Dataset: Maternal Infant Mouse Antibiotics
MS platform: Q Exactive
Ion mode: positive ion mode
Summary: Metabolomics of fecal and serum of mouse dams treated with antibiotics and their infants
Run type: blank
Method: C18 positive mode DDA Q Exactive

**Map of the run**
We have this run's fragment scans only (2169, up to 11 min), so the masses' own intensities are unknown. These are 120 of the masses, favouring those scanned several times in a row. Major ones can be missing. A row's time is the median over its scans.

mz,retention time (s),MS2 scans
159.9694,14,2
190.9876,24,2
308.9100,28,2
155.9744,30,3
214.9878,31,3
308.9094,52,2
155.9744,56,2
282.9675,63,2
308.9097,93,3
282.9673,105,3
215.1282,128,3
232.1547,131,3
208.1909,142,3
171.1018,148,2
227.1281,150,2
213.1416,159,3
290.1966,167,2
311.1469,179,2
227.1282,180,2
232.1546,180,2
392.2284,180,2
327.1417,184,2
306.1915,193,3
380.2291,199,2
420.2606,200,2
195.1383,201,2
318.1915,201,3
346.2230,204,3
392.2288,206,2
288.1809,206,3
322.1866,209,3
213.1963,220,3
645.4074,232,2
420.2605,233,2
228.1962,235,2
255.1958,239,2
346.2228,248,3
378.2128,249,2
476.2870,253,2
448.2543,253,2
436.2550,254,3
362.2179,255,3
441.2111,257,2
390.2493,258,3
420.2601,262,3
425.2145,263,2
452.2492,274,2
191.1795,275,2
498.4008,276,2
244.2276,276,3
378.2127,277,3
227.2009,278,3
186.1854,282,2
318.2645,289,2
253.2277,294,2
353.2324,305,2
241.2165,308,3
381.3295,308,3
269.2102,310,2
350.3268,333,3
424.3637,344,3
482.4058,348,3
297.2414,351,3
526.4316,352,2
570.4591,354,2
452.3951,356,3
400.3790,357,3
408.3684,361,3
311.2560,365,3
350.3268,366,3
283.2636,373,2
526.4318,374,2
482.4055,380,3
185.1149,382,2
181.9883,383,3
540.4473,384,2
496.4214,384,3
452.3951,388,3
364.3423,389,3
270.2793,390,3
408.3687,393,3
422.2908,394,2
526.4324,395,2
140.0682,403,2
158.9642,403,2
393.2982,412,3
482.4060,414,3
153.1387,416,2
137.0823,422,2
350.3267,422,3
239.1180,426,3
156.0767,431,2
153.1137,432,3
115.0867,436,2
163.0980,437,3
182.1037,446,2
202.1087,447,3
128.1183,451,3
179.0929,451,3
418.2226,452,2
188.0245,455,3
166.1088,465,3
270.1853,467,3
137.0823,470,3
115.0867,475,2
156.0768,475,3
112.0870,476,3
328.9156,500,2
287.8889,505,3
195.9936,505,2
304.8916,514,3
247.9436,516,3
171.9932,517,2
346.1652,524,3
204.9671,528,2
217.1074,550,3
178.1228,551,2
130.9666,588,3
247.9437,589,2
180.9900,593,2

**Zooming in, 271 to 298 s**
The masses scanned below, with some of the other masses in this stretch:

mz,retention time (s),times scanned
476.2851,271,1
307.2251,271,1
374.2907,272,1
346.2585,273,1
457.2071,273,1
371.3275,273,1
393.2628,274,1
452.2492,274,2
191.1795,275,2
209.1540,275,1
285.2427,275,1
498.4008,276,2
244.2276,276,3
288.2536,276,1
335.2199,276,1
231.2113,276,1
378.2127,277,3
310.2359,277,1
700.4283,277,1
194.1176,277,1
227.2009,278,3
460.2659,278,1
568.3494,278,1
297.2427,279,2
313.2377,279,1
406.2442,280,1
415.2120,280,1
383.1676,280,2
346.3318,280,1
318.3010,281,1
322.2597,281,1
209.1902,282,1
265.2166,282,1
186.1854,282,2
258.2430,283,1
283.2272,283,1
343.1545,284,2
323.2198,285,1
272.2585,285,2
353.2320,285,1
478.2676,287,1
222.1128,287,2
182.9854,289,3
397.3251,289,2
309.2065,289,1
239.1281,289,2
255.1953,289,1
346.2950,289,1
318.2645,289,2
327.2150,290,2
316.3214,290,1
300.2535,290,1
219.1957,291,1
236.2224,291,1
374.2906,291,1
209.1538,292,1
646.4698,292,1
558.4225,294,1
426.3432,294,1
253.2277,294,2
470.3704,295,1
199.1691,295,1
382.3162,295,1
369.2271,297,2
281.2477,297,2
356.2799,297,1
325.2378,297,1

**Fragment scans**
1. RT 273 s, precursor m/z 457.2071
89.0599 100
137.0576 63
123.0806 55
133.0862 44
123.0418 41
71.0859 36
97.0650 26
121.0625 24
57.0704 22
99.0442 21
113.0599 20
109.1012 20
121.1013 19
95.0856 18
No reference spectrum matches. No confident formula. Small ions: 133.0862 C6H13O3+, 121.1013 C9H13+, 113.0599 C6H9O2+, 109.1012 C8H13+, 99.0442 C5H7O2+, 97.0650 C6H9O+, 95.0856 C7H11+, 89.0599 C4H9O2+, 71.0859 C5H11+, 57.0704 C4H9+. Commonly read as 133.0862 (polyethylene glycol unit), 89.0599 (polyethylene glycol unit), though other structures fit.

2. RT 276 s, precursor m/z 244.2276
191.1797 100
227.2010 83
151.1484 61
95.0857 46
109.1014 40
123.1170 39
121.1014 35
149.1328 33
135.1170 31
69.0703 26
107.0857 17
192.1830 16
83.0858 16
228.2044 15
Ion formula C14H30NO2+; adduct and structure open. Estimated probability 1.00.
Peaks: 227.2010 = C14H27O2+; 191.1797 = C14H23+; 151.1484 = C11H19+; 149.1328 = C11H17+; 123.1170 = C9H15+; 121.1014 = C9H13+; 109.1014 = C8H13+; 107.0857 = C8H11+; 95.0857 = C7H11+; 83.0858 = C6H11+; 69.0703 = C5H9+

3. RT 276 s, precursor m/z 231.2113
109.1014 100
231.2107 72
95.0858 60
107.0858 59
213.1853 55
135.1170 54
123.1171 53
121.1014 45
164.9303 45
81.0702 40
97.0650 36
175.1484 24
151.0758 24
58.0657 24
Tentative composition C17H27+. Estimated probability 0.89.
Peaks: 231.2107 = C17H27+ precursor; 175.1484 = C13H19+; 135.1170 = C10H15+; 123.1171 = C9H15+; 121.1014 = C9H13+; 109.1014 = C8H13+; 107.0858 = C8H11+; 95.0858 = C7H11+; 81.0702 = C6H9+

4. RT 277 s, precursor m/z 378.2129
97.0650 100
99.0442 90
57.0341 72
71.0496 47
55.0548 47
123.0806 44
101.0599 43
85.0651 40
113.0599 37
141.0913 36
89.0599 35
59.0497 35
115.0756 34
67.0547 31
Ion formula C17H32NO8+; adduct and structure open. Estimated probability 0.91.
Peaks: 141.0913 = C8H13O2+; 115.0756 = C6H11O2+; 113.0599 = C6H9O2+; 101.0599 = C5H9O2+; 99.0442 = C5H7O2+; 97.0650 = C6H9O+; 89.0599 = C4H9O2+; 85.0651 = C5H9O+; 71.0496 = C4H7O+; 67.0547 = C5H7+; 59.0497 = C3H7O+; 57.0341 = C3H5O+; 55.0548 = C4H7+
Candidates for C17H28O8 [M+NH4]+, with the chance of each: C(OCC(COCC1CO1)(COCC1CO1)COCC1CO1)C1CO1 (0.23); not listed (0.77)

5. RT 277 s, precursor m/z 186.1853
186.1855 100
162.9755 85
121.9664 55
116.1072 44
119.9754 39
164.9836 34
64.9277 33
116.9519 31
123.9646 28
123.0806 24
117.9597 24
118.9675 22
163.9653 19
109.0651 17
Ion C11H24NO+, likely [M+H]+ of C11H23NO; structure open. Some main peaks are unassigned, so the spectrum may be mixed.

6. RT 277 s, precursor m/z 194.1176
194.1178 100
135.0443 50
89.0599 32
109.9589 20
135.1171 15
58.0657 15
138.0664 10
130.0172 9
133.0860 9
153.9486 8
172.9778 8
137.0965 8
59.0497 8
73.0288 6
Tentative composition C11H16NO2+. Estimated probability 0.52.
Peaks: 194.1178 = C11H16NO2+ precursor; 137.0965 = C9H13O+; 135.1171 = C10H15+; 135.0443 = C8H7O2+; 73.0288 = C3H5O2+; 59.0497 = C3H7O+; 58.0657 = C3H8N+
Candidates, with the chance of each: (4-carboxyphenyl)methyl-trimethylazanium, C[N+](C)(C)Cc1ccc(C(=O)O)cc1 as [M]+ (0.15); 1,3-Benzodioxolylbutanamine, CCC(N)Cc1ccc2c(c1)OCO2 as [M+H]+ (0.08); not listed (0.77)

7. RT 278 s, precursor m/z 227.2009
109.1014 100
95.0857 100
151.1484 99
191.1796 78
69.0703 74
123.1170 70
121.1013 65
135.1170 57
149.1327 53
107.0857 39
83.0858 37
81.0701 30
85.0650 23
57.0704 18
Ion formula C14H27O2+; adduct and structure open. Estimated probability 1.00.
Peaks: 191.1796 = C14H23+; 151.1484 = C11H19+; 149.1327 = C11H17+; 123.1170 = C9H15+; 121.1013 = C9H13+; 109.1014 = C8H13+; 107.0857 = C8H11+; 95.0857 = C7H11+; 85.0650 = C5H9O+; 83.0858 = C6H11+; 81.0701 = C6H9+; 69.0703 = C5H9+; 57.0704 = C4H9+

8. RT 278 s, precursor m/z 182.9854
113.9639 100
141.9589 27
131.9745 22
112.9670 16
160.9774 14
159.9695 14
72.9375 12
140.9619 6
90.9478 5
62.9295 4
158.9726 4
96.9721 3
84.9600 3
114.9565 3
Likely inorganic or metal-containing ion. Estimated probability 0.80.

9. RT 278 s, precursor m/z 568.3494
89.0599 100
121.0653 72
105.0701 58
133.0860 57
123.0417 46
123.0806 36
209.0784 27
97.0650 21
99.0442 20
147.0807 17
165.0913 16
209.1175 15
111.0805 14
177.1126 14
Tentative composition C30H50NO9+. This spectrum alone may not be enough to confirm it. Estimated probability 0.62.
Peaks: 209.1175 = C12H17O3+; 177.1126 = C8H17O4+; 165.0913 = C10H13O2+; 147.0807 = C10H11O+; 133.0860 = C6H13O3+; 121.0653 = C8H9O+; 111.0805 = C7H11O+; 105.0701 = C8H9+; 99.0442 = C5H7O2+; 97.0650 = C6H9O+; 89.0599 = C4H9O2+

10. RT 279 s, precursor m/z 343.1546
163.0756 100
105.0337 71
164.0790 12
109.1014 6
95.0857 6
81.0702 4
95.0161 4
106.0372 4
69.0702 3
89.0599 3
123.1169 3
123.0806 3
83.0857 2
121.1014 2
Tentatively Di(propylene glycol) dibenzoate, CC(COCC(C)OC(=O)c1ccccc1)OC(=O)c1ccccc1 (C20H22O5, [M+H]+). Estimated probability 0.59. Likely class: Benzene and substituted derivatives.
Peaks: 163.0756 = C10H11O2+; 109.1014 = C8H13+; 105.0337 = C7H5O+; 95.0857 = C7H11+; 81.0702 = C6H9+
Candidates for C20H22O5 [M+H]+, with the chance of each: Di(propylene glycol) dibenzoate, CC(COCC(C)OC(=O)c1ccccc1)OC(=O)c1ccccc1 (0.59); 2-(2-benzoyloxypropoxy)propyl benzoate, CC(COC(=O)c1ccccc1)OCC(C)OC(=O)c1ccccc1 (0.11); 3-(3-benzoyloxypropoxy)propyl benzoate, O=C(OCCCOCCCOC(=O)c1ccccc1)c1ccccc1 (0.10); 2-(1-benzoyloxypropan-2-yloxy)propyl benzoate, CC(COC(=O)c1ccccc1)OC(C)COC(=O)c1ccccc1 (0.09); not listed (0.11)

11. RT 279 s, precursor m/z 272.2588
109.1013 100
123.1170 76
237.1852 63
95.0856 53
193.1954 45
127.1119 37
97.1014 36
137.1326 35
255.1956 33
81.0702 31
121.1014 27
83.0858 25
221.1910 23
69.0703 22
Ion C16H34NO2+, likely [M+NH4]+ of C16H30O2; structure open. Estimated probability 0.82.
Peaks: 193.1954 = C14H25+; 137.1326 = C10H17+; 127.1119 = C8H15O+; 123.1170 = C9H15+; 121.1014 = C9H13+; 109.1013 = C8H13+; 97.1014 = C7H13+; 95.0856 = C7H11+; 83.0858 = C6H11+; 81.0702 = C6H9+; 69.0703 = C5H9+

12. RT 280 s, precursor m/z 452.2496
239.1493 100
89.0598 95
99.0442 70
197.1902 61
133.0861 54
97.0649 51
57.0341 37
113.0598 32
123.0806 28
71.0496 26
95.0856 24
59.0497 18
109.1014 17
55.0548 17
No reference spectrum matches. Tentative formulas, best first: C20H38NO10+, score 0.87. If right, neutral C20H34O10, [M+NH4]+. Under C20H38NO10+: peaks explained: 239.1493 C10H23O6+, 197.1902 C13H25O+, 133.0861 C6H13O3+, 113.0598 C6H9O2+, 109.1014 C8H13+, 99.0442 C5H7O2+, 97.0649 C6H9O+, 95.0856 C7H11+, 89.0598 C4H9O2+, 71.0496 C4H7O+, 59.0497 C3H7O+, 57.0341 C3H5O+, 55.0548 C4H7+.

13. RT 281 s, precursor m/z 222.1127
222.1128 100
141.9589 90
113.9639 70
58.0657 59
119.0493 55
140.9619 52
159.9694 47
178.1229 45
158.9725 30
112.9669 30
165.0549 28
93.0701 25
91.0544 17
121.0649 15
Tentative composition C12H16NO3+.

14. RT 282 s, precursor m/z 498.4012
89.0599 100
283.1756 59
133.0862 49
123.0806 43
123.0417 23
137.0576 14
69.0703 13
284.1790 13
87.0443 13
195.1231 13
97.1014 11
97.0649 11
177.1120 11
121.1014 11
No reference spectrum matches. No confident formula. Small ions: 133.0862 C6H13O3+, 121.1014 C9H13+, 97.1014 C7H13+, 97.0649 C6H9O+, 89.0599 C4H9O2+, 87.0443 C4H7O2+, 69.0703 C5H9+. Commonly read as 133.0862 (polyethylene glycol unit), 89.0599 (polyethylene glycol unit), though other structures fit.

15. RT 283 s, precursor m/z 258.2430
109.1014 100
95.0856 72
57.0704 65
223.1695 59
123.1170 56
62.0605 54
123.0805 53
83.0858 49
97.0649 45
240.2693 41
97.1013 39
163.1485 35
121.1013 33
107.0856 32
N-acylethanolamine; NAE 13:0; C15H31NO2; [M+H]+. Branching and the place of the chain on the backbone are not determined.
Peaks: 163.1485 = C12H19+; 123.1170 = C9H15+; 121.1013 = C9H13+; 109.1014 = C8H13+; 107.0856 = C8H11+; 97.1013 = C7H13+; 97.0649 = C6H9O+; 95.0856 = C7H11+; 83.0858 = C6H11+; 62.0605 = C2H8NO+; 57.0704 = C4H9+

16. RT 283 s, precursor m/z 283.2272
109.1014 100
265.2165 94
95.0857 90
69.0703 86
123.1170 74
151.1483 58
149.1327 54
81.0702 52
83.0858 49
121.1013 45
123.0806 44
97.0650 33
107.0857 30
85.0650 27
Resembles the [M+H-H2O]+ spectrum of FA 16:1 (m/z 237.2213); the precursor differs by +CH2O2. Ion formula C17H31O3+. Treat the relationship as a lead only.
Peaks: 265.2165 = C17H29O2+; 149.1327 = C11H17+; 123.1170 = C9H15+; 121.1013 = C9H13+; 109.1014 = C8H13+; 107.0857 = C8H11+; 97.0650 = C6H9O+; 95.0857 = C7H11+; 85.0650 = C5H9O+; 83.0858 = C6H11+; 81.0702 = C6H9+; 69.0703 = C5H9+

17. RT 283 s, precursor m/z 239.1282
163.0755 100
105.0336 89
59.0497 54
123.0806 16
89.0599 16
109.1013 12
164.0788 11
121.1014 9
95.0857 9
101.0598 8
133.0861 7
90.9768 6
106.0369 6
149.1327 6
Ion C13H19O4+, likely [M+H]+ of C13H18O4; structure open. Estimated probability 0.93.
Peaks: 163.0755 = C10H11O2+; 149.1327 = C11H17+; 133.0861 = C6H13O3+; 121.1014 = C9H13+; 109.1013 = C8H13+; 105.0336 = C7H5O+; 101.0598 = C5H9O2+; 95.0857 = C7H11+; 89.0599 = C4H9O2+; 59.0497 = C3H7O+
Candidates for C13H18O4 [M+H]+, with the chance of each: 2-[2-(2-methoxyethoxy)ethoxy]-1-phenylethanone, COCCOCCOCC(=O)c1ccccc1 (0.14); 1-(2-hydroxypropoxy)propan-2-yl benzoate, CC(O)COCC(C)OC(=O)c1ccccc1 (0.09); not listed (0.77)

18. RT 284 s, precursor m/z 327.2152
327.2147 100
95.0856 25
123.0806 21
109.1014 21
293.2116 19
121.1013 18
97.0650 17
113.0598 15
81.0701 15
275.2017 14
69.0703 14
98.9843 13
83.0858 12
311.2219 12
Ion C16H32NaO5+, likely [M+Na]+ of C16H32O5; structure open. This ion alone may not settle the call. Estimated probability 0.86.
Peaks: 327.2147 = C16H32NaO5+ precursor; 121.1013 = C9H13+; 113.0598 = C6H9O2+; 109.1014 = C8H13+; 97.0650 = C6H9O+; 95.0856 = C7H11+; 83.0858 = C6H11+; 81.0701 = C6H9+; 69.0703 = C5H9+

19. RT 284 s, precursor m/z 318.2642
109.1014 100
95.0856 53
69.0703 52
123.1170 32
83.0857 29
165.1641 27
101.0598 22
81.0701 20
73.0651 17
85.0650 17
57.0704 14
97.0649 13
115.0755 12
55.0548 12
Ion C17H36NO4+, likely [M+NH4]+ of C17H32O4; structure open. Estimated probability 0.96.
Peaks: 165.1641 = C12H21+; 123.1170 = C9H15+; 115.0755 = C6H11O2+; 109.1014 = C8H13+; 101.0598 = C5H9O2+; 97.0649 = C6H9O+; 95.0856 = C7H11+; 85.0650 = C5H9O+; 83.0857 = C6H11+; 81.0701 = C6H9+; 73.0651 = C4H9O+; 69.0703 = C5H9+; 57.0704 = C4H9+; 55.0548 = C4H7+

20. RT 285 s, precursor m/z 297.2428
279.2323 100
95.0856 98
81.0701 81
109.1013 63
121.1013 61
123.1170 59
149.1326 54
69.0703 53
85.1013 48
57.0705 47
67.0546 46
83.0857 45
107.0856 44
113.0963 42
Ion formula C18H33O3+; adduct and structure open. Estimated probability 1.00.
Peaks: 279.2323 = C18H31O2+; 149.1326 = C11H17+; 123.1170 = C9H15+; 121.1013 = C9H13+; 113.0963 = C7H13O+; 109.1013 = C8H13+; 107.0856 = C8H11+; 95.0856 = C7H11+; 85.1013 = C6H13+; 83.0857 = C6H11+; 81.0701 = C6H9+; 69.0703 = C5H9+; 67.0546 = C5H7+; 57.0705 = C4H9+

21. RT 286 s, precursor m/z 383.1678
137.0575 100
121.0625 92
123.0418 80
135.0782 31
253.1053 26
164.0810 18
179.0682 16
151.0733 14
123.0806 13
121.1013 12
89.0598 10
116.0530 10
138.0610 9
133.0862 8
Ion C17H28NaO8+, likely [M+Na]+ of C17H28O8; structure open. Estimated probability 0.87.
Peaks: 253.1053 = C11H18NaO5+; 179.0682 = C8H12NaO3+; 151.0733 = C7H12NaO2+; 137.0575 = C6H10NaO2+; 135.0782 = C7H12NaO+; 133.0862 = C6H13O3+; 123.0418 = C5H8NaO2+; 121.1013 = C9H13+; 121.0625 = C6H10NaO+; 89.0598 = C4H9O2+

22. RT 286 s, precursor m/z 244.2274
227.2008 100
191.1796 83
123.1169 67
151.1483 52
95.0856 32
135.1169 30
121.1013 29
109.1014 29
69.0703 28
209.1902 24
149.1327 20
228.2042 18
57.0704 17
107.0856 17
Ion formula C14H30NO2+; adduct and structure open. Estimated probability 1.00.
Peaks: 227.2008 = C14H27O2+; 209.1902 = C14H25O+; 191.1796 = C14H23+; 151.1483 = C11H19+; 149.1327 = C11H17+; 123.1169 = C9H15+; 121.1013 = C9H13+; 109.1014 = C8H13+; 107.0856 = C8H11+; 95.0856 = C7H11+; 69.0703 = C5H9+; 57.0704 = C4H9+

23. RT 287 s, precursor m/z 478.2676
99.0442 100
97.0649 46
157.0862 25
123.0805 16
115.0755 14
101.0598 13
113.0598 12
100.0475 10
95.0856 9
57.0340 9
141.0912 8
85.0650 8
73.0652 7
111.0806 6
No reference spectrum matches. No confident formula. Small ions: 157.0862 C8H13O3+, 141.0912 C8H13O2+, 115.0755 C6H11O2+, 113.0598 C6H9O2+, 111.0806 C7H11O+, 101.0598 C5H9O2+, 99.0442 C5H7O2+, 97.0649 C6H9O+, 95.0856 C7H11+, 85.0650 C5H9O+, 73.0652 C4H9O+, 57.0340 C3H5O+.

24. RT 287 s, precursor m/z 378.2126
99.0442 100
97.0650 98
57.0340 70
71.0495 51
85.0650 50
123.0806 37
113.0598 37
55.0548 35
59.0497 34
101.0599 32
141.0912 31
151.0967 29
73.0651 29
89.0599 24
Comes out with scan 21, and together they fit one molecule, C17H28O8, as [M+Na]+ there and [M+NH4]+ here. That would make the ion C17H32NO8+.
Peaks: 151.0967 = C6H15O4+; 141.0912 = C8H13O2+; 113.0598 = C6H9O2+; 101.0599 = C5H9O2+; 99.0442 = C5H7O2+; 97.0650 = C6H9O+; 89.0599 = C4H9O2+; 85.0650 = C5H9O+; 73.0651 = C4H9O+; 71.0495 = C4H7O+; 59.0497 = C3H7O+; 57.0340 = C3H5O+; 55.0548 = C4H7+
Candidates for C17H28O8 [M+NH4]+, with the chance of each: C(OCC(COCC1CO1)(COCC1CO1)COCC1CO1)C1CO1 (0.37); not listed (0.63)

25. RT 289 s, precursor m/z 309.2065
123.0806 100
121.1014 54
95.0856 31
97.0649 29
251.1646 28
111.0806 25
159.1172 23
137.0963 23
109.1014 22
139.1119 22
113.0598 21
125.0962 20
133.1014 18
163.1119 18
Ion formula C18H29O4+; adduct and structure open. Estimated probability 0.98.
Peaks: 251.1646 = C15H23O3+; 163.1119 = C11H15O+; 159.1172 = C12H15+; 139.1119 = C9H15O+; 137.0963 = C9H13O+; 133.1014 = C10H13+; 125.0962 = C8H13O+; 121.1014 = C9H13+; 113.0598 = C6H9O2+; 111.0806 = C7H11O+; 109.1014 = C8H13+; 97.0649 = C6H9O+; 95.0856 = C7H11+

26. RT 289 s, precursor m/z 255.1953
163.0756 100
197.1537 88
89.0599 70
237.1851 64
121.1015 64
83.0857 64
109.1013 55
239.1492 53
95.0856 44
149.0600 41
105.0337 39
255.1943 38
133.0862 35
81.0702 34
Tentative composition C15H27O3+. Estimated probability 0.85.
Peaks: 255.1943 = C15H27O3+ precursor; 237.1851 = C15H25O2+; 197.1537 = C12H21O2+; 121.1015 = C9H13+; 109.1013 = C8H13+; 105.0337 = C7H5O+; 95.0856 = C7H11+; 83.0857 = C6H11+; 81.0702 = C6H9+
Candidates for C15H26O3 [M+H]+, with the chance of each: 6-Acetoxydihydrotheaspirane, CC(=O)OC1(C)CCCC(C)(C)C12CCC(C)O2 (0.31); not listed (0.69)

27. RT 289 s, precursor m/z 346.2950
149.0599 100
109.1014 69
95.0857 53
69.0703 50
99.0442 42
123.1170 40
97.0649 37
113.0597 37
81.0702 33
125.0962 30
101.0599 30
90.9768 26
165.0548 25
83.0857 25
Ion C19H40NO4+, likely [M+NH4]+ of C19H36O4; structure open. Estimated probability 0.90.
Peaks: 125.0962 = C8H13O+; 123.1170 = C9H15+; 113.0597 = C6H9O2+; 109.1014 = C8H13+; 101.0599 = C5H9O2+; 99.0442 = C5H7O2+; 97.0649 = C6H9O+; 95.0857 = C7H11+; 83.0857 = C6H11+; 81.0702 = C6H9+; 69.0703 = C5H9+

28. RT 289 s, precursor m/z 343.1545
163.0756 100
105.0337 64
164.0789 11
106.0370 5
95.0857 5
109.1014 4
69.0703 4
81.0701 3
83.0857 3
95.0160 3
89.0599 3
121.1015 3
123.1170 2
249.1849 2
Tentatively Di(propylene glycol) dibenzoate, CC(COCC(C)OC(=O)c1ccccc1)OC(=O)c1ccccc1 (C20H22O5, [M+H]+). Estimated probability 0.59. Likely class: Benzene and substituted derivatives.
Peaks: 163.0756 = C10H11O2+; 109.1014 = C8H13+; 105.0337 = C7H5O+; 95.0857 = C7H11+
Candidates for C20H22O5 [M+H]+, with the chance of each: Di(propylene glycol) dibenzoate, CC(COCC(C)OC(=O)c1ccccc1)OC(=O)c1ccccc1 (0.59); 2-(2-benzoyloxypropoxy)propyl benzoate, CC(COC(=O)c1ccccc1)OCC(C)OC(=O)c1ccccc1 (0.11); 3-(3-benzoyloxypropoxy)propyl benzoate, O=C(OCCCOCCCOC(=O)c1ccccc1)c1ccccc1 (0.10); 2-(1-benzoyloxypropan-2-yloxy)propyl benzoate, CC(COC(=O)c1ccccc1)OC(C)COC(=O)c1ccccc1 (0.09); not listed (0.11)

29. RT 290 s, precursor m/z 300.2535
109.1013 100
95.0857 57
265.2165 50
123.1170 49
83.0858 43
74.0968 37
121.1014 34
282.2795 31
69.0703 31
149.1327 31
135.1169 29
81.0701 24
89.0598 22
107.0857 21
Ion formula C17H34NO3+; adduct and structure open. Estimated probability 0.99.
Peaks: 265.2165 = C17H29O2+; 149.1327 = C11H17+; 135.1169 = C10H15+; 123.1170 = C9H15+; 121.1014 = C9H13+; 109.1013 = C8H13+; 107.0857 = C8H11+; 95.0857 = C7H11+; 83.0858 = C6H11+; 81.0701 = C6H9+; 69.0703 = C5H9+

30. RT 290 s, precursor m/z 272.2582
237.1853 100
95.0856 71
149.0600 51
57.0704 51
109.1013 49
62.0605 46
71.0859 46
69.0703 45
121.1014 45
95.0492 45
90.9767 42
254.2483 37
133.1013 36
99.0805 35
[M+H]+ of NAE 14:0, C16H33NO2 (rule-based lipid annotation).
Peaks: 254.2483 = C16H32NO+; 133.1013 = C10H13+; 121.1014 = C9H13+; 109.1013 = C8H13+; 99.0805 = C6H11O+; 95.0856 = C7H11+; 95.0492 = C6H7O+; 71.0859 = C5H11+; 69.0703 = C5H9+; 62.0605 = C2H8NO+; 57.0704 = C4H9+

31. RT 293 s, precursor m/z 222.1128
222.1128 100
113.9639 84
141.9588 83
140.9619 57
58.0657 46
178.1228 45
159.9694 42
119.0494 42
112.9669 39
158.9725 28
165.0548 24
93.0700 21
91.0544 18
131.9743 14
Tentative composition C12H16NO3+. Some main peaks are unassigned, so the spectrum may be mixed.

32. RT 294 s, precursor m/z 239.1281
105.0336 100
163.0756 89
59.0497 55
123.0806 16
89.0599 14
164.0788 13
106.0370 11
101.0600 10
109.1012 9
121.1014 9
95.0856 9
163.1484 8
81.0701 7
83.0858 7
Ion C13H19O4+, likely [M+H]+ of C13H18O4; structure open. Estimated probability 0.93.
Peaks: 163.0756 = C10H11O2+; 121.1014 = C9H13+; 109.1012 = C8H13+; 105.0336 = C7H5O+; 101.0600 = C5H9O2+; 95.0856 = C7H11+; 89.0599 = C4H9O2+; 83.0858 = C6H11+; 81.0701 = C6H9+; 59.0497 = C3H7O+
Candidates for C13H18O4 [M+H]+, with the chance of each: 2-[2-(2-methoxyethoxy)ethoxy]-1-phenylethanone, COCCOCCOCC(=O)c1ccccc1 (0.14); 1-(2-hydroxypropoxy)propan-2-yl benzoate, CC(O)COCC(C)OC(=O)c1ccccc1 (0.09); not listed (0.77)

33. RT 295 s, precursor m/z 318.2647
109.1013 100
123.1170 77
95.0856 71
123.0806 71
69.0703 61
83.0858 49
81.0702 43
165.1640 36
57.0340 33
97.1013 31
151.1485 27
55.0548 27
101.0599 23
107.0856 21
Ion C17H36NO4+, likely [M+NH4]+ of C17H32O4; structure open. Estimated probability 0.95.
Peaks: 165.1640 = C12H21+; 151.1485 = C11H19+; 123.1170 = C9H15+; 109.1013 = C8H13+; 107.0856 = C8H11+; 101.0599 = C5H9O2+; 97.1013 = C7H13+; 95.0856 = C7H11+; 83.0858 = C6H11+; 81.0702 = C6H9+; 69.0703 = C5H9+; 57.0340 = C3H5O+; 55.0548 = C4H7+

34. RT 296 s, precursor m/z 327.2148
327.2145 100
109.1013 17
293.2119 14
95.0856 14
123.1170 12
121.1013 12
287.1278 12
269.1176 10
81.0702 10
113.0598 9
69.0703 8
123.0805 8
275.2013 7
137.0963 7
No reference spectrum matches. No confident formula. Small ions: 123.1170 C9H15+, 121.1013 C9H13+, 113.0598 C6H9O2+, 109.1013 C8H13+, 95.0856 C7H11+, 81.0702 C6H9+, 69.0703 C5H9+.

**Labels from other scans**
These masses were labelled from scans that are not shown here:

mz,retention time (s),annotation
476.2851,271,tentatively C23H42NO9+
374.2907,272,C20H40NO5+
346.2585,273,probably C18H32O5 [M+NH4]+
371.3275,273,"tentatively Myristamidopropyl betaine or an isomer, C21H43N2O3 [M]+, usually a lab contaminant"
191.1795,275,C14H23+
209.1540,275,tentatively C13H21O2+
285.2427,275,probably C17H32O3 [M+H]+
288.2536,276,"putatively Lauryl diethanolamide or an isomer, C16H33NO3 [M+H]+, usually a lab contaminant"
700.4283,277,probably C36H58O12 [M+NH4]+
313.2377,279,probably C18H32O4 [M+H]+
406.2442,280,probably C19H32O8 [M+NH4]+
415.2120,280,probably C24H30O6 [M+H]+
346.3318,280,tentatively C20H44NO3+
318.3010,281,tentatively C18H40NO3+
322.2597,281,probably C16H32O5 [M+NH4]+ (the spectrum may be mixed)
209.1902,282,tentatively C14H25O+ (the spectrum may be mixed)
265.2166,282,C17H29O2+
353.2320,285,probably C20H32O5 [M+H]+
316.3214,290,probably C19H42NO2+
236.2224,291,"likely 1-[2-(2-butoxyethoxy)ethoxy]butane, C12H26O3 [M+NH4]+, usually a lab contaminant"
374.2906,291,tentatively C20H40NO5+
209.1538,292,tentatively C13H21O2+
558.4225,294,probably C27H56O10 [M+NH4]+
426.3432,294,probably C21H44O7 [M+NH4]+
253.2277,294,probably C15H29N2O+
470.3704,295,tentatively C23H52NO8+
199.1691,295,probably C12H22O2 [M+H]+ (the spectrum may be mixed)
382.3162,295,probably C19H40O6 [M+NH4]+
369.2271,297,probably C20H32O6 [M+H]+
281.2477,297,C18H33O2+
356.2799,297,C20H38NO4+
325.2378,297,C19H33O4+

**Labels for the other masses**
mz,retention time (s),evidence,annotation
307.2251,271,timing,probably [M+Na]+ of the molecule that gives 285.2427 (C17H32O3)
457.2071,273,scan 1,not assigned
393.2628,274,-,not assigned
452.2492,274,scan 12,not assigned
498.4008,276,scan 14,not assigned
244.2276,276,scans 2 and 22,C14H30NO2+
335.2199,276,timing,probably [M+Na]+ of the molecule that gives 313.2377 (C18H32O4)
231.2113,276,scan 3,tentatively C17H27+
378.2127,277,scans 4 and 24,probably C17H28O8 [M+NH4]+
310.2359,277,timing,"probably [M+Na]+ of the molecule that gives 288.2536 (putatively Lauryl diethanolamide or an isomer), usually a lab contaminant"
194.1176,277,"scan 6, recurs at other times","tentatively C11H16NO2+ (perhaps background, or a peak's tail)"
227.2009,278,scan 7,C14H27O2+
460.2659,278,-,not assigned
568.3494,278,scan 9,tentatively C30H50NO9+
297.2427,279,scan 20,C18H33O3+
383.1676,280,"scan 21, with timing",probably [M+Na]+ of the molecule that gives 378.2127 (C17H28O8)
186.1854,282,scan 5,probably C11H23NO [M+H]+ (the spectrum may be mixed)
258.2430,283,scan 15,"NAE 13:0, C15H31NO2 [M+H]+"
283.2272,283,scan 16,C17H31O3+
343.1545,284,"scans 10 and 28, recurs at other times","tentatively Di(propylene glycol) dibenzoate, C20H22O5 [M+H]+, usually a lab contaminant (perhaps background, or a peak's tail)"
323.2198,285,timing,probably [M+Na]+ of the molecule that gives 318.2645 (C17H32O4)
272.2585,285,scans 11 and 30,"NAE 14:0, C16H33NO2 [M+H]+"
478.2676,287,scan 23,not assigned
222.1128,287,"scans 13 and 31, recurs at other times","tentatively C12H16NO3+ (perhaps background, or a peak's tail)"
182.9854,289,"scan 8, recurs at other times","probably an inorganic or metal-containing ion (perhaps background, or a peak's tail)"
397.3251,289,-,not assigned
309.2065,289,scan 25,C18H29O4+
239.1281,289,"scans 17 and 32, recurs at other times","probably C13H18O4 [M+H]+ (perhaps background, or a peak's tail)"
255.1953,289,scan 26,tentatively C15H27O3+
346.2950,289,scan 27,probably C19H36O4 [M+NH4]+
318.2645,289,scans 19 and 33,probably C17H32O4 [M+NH4]+
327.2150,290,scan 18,probably C16H32O5 [M+Na]+
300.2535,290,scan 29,C17H34NO3+
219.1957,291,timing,"probably [M+H]+ of the molecule that gives 236.2224 (likely 1-[2-(2-butoxyethoxy)ethoxy]butane), usually a lab contaminant"
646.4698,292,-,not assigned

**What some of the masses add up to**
- At 275 s, 2 masses probably come from one molecule, C17H32O3: 285.2427 [M+H]+ and 307.2251 [M+Na]+.
- At 276 s, 2 masses probably come from one molecule, putatively Lauryl diethanolamide or an isomer (C16H33NO3), usually a lab contaminant: 288.2536 [M+H]+ and 310.2359 [M+Na]+.
- At 277 s, 2 masses probably come from one molecule, C17H28O8: 378.2127 [M+NH4]+ and 383.1676 [M+Na]+.
- At 279 s, 2 masses probably come from one molecule, C18H32O4: 313.2377 [M+H]+ and 335.2199 [M+Na]+.
- At 289 s, 2 masses probably come from one molecule, C17H32O4: 318.2645 [M+NH4]+ and 323.2198 [M+Na]+.
- At 291 s, 2 masses probably come from one molecule, likely 1-[2-(2-butoxyethoxy)ethoxy]butane (C12H26O3), usually a lab contaminant: 236.2224 [M+NH4]+ and 219.1957 [M+H]+.